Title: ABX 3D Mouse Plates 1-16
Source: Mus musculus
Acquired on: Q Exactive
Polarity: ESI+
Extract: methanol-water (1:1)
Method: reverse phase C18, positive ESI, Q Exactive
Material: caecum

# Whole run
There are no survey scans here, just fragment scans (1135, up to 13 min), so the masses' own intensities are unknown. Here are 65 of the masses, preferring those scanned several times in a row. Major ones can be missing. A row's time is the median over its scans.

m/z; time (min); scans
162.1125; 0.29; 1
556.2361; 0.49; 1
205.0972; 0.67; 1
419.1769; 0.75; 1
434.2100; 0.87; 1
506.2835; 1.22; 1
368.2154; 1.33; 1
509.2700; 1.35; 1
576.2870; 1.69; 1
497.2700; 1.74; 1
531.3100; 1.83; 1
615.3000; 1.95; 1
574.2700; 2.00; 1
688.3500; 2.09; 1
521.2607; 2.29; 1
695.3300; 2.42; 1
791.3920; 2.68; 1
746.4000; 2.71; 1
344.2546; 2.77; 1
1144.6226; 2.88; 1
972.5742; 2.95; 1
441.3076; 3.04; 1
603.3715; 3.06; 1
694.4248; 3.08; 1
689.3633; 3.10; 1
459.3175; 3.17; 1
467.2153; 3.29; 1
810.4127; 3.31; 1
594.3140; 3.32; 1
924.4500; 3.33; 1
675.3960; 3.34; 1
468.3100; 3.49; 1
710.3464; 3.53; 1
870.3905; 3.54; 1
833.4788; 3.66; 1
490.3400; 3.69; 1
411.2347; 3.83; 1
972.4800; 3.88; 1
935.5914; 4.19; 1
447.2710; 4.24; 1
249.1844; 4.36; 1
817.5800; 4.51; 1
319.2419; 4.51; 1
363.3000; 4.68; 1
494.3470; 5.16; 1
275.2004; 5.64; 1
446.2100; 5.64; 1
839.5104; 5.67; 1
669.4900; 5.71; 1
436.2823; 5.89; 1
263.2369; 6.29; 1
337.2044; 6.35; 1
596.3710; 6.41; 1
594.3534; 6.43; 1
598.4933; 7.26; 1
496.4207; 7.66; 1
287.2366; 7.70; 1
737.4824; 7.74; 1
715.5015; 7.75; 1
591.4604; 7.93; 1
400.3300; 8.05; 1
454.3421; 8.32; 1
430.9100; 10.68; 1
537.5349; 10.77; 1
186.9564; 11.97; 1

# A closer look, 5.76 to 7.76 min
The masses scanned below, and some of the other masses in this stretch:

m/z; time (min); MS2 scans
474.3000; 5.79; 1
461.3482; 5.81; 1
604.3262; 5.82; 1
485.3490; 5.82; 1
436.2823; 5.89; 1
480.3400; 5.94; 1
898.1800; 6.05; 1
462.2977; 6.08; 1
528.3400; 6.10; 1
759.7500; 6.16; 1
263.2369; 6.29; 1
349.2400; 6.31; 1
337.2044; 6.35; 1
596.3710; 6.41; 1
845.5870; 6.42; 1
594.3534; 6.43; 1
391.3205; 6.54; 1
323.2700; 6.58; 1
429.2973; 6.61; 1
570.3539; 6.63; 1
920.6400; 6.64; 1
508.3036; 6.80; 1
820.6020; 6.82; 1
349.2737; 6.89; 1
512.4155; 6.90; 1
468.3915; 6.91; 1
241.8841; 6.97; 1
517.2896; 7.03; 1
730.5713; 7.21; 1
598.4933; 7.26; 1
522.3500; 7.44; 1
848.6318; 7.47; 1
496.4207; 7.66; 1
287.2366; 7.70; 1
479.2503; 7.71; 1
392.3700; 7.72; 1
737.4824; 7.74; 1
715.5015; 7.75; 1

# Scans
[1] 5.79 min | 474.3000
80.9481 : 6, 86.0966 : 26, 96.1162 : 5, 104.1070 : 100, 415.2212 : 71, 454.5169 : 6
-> Low-mass fragments fit 104.1070 C5H14NO+, 86.0966 C5H12N+.

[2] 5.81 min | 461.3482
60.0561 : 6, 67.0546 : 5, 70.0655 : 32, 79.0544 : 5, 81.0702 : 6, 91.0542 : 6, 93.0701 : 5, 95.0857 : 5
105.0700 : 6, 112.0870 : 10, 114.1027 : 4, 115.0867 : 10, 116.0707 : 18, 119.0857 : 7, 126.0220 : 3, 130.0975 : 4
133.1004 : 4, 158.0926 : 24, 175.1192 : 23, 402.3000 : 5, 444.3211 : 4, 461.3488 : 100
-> Probably FA 20:4 amide of arginine, C26H44N4O3, as [M+H]+. Confidence 0.79.
Peak assignments: 461.3488 = C26H45N4O3+ precursor | 444.3211 = C26H42N3O3+ | 402.3000 = C25H40NO3+ | 175.1192 = C6H15N4O2+ | 158.0926 = C6H12N3O2+ | 133.1004 = C10H13+ | 130.0975 = C5H12N3O+ | 119.0857 = C9H11+ | 116.0707 = C5H10NO2+ | 115.0867 = C5H11N2O+ | 114.1027 = C5H12N3+ | 112.0870 = C5H10N3+ | 105.0700 = C8H9+ | 95.0857 = C7H11+ | 93.0701 = C7H9+ | 91.0542 = C7H7+ | 81.0702 = C6H9+ | 79.0544 = C6H7+ | 70.0655 = C4H8N+ | 67.0546 = C5H7+

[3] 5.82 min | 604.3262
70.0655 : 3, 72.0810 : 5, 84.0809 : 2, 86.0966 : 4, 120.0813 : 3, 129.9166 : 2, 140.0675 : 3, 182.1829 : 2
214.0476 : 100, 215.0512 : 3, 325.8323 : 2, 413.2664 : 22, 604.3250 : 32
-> Ion C34H47NNaO7+, likely [M+Na]+ of C34H47NO7; structure open. Confidence 0.83.
Structure candidates for C34H47NO7 [M+Na]+, most likely first: CC(CCC(=O)O)C1CCC2C3C(O)CC4CC(OC(=O)CC5C(=O)Nc6ccccc65)CCC4(C)C3CC(O)C12C (in silico): 0.17 | something else: 0.83
Peak assignments: 604.3250 = C34H47NNaO7+ precursor | 413.2664 = C24H38NaO4+ | 214.0476 = C10H9NNaO3+ | 72.0810 = C4H10N+

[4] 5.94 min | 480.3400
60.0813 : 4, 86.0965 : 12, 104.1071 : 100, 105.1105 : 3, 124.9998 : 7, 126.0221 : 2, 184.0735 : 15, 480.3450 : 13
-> Low-mass fragments fit 104.1071 C5H14NO+, 86.0965 C5H12N+.

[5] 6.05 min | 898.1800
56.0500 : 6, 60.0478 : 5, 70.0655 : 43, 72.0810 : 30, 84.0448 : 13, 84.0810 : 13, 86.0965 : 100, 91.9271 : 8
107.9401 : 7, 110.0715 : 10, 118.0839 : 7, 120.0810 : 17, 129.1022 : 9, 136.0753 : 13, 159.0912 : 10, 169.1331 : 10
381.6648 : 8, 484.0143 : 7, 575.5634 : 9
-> Low-mass fragments fit 159.0912 C10H11N2+, 120.0810 C8H10N+, 110.0715 C5H8N3+, 86.0965 C5H12N+, 84.0810 C5H10N+, 84.0448 C4H6NO+, 72.0810 C4H10N+, 70.0655 C4H8N+, 56.0500 C3H6N+.

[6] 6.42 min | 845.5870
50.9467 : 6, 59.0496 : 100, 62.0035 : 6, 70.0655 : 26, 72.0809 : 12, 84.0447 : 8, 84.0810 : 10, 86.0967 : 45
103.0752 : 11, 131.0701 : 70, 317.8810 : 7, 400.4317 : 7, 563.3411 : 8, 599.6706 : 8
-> Low-mass fragments fit 131.0701 C6H11O3+, 103.0752 C5H11O2+, 86.0967 C5H12N+, 84.0810 C5H10N+, 84.0447 C4H6NO+, 72.0809 C4H10N+, 70.0655 C4H8N+, 59.0496 C3H7O+.

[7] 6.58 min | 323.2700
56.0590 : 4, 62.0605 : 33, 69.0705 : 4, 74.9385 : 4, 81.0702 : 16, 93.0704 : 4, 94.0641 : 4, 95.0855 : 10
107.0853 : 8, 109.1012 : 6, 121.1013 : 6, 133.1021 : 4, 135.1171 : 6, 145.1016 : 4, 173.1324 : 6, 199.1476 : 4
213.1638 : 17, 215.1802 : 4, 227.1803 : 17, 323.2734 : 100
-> Tentative formulas, best first: C19H35N2O2+, score 0.54. If C19H35N2O2+: fragments: 227.1803 C17H23+, 215.1802 C16H23+, 213.1638 C16H21+, 173.1324 C13H17+, 145.1016 C11H13+, 135.1171 C10H15+, 133.1021 C10H13+, 121.1013 C9H13+, 109.1012 C8H13+, 107.0853 C8H11+, 95.0855 C7H11+, 93.0704 C7H9+, 81.0702 C6H9+, 69.0705 C5H9+, 62.0605 C2H8NO+.

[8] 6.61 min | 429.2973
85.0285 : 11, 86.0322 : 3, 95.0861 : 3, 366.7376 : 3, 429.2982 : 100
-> The ion is C25H42NaO4+. This ion alone may not settle the call. Confidence 0.94.
Peak assignments: 429.2982 = C25H42NaO4+ precursor | 95.0861 = C7H11+ | 85.0285 = C4H5O2+

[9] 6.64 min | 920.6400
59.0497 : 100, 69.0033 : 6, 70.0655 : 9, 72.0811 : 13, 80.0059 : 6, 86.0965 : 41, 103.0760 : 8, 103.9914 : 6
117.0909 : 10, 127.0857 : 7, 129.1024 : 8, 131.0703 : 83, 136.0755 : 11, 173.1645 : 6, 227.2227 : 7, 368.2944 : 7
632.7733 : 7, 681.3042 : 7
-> Low-mass fragments fit 136.0755 C8H10NO+, 131.0703 C6H11O3+, 117.0909 C6H13O2+, 103.0760 C5H11O2+, 86.0965 C5H12N+, 72.0811 C4H10N+, 70.0655 C4H8N+, 59.0497 C3H7O+.

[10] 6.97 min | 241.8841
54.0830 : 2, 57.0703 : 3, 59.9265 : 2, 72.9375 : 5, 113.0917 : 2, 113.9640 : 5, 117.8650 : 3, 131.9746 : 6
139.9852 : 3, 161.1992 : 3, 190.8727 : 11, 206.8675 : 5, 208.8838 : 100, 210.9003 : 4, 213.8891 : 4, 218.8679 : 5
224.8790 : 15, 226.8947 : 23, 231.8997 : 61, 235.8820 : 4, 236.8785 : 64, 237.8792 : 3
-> Reads as inorganic or metal-containing ion. Confidence 0.80.

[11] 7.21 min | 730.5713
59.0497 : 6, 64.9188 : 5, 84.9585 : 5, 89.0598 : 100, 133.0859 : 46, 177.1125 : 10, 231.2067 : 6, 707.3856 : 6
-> Tentatively CCCCCCCCCCCCCCCOCCOCCOCCOCCOCCOCCOCCOCCOCCOCCOCCO or a related isomer (C37H76O12, [M+NH4]+). Confidence 0.51.
Peak assignments: 177.1125 = C8H17O4+ | 133.0859 = C6H13O3+ | 89.0598 = C4H9O2+ | 59.0497 = C3H7O+

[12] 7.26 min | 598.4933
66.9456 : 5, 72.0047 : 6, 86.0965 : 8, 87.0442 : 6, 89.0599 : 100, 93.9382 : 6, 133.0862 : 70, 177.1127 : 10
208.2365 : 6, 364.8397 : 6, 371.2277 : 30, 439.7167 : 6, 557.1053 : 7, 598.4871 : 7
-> Low-mass fragments fit 133.0862 C6H13O3+, 89.0599 C4H9O2+, 87.0442 C4H7O2+, 86.0965 C5H12N+.

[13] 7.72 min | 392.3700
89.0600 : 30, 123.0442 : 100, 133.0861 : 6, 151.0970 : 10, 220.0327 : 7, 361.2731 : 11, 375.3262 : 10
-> Low-mass fragments fit 151.0970 C6H15O4+, 133.0861 C6H13O3+, 123.0442 C7H7O2+, 89.0600 C4H9O2+.

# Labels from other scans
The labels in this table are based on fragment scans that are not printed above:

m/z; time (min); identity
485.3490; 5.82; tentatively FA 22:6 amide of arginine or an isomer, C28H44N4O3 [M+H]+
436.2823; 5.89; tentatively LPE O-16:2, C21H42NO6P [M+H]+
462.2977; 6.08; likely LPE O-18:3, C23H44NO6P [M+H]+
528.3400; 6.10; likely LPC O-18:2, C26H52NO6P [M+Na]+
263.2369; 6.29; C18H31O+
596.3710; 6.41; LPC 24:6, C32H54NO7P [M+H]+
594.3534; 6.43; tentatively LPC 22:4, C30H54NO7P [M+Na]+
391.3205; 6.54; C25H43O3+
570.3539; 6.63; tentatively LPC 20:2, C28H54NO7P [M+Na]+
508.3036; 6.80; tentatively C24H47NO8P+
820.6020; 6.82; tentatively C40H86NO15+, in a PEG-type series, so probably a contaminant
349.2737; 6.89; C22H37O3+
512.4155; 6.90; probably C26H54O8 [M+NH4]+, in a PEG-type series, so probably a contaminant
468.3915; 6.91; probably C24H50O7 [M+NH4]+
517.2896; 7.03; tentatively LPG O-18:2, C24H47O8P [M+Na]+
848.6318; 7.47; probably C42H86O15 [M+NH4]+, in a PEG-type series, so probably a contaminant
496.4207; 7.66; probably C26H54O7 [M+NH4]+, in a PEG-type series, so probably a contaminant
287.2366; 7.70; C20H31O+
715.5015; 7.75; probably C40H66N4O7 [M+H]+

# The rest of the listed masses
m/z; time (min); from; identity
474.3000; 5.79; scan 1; unknown
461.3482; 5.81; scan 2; likely FA 20:4 amide of arginine, C26H44N4O3 [M+H]+
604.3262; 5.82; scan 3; probably C34H47NO7 [M+Na]+
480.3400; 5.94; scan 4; unknown
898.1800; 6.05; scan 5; unknown
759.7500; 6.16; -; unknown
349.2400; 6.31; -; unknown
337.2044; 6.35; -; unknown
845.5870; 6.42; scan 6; unknown
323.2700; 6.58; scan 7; unknown
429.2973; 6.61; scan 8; probably C25H42NaO4+
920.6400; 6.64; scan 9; unknown
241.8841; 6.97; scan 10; probably an inorganic or metal-containing ion
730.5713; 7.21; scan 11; tentatively CCCCCCCCCCCCCCCOCCOCCOCCOCCOCCOCCOCCOCCOCCOCCOCCO or an isomer, C37H76O12 [M+NH4]+, usually a lab contaminant
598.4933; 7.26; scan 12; unknown
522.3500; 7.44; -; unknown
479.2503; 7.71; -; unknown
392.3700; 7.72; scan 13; unknown
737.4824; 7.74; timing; probably [M+Na]+ of the molecule that gives 715.5015 (C40H66N4O7)

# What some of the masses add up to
- At 7.75 min, 2 masses probably come from one molecule, C40H66N4O7: 715.5015 [M+H]+ and 737.4824 [M+Na]+.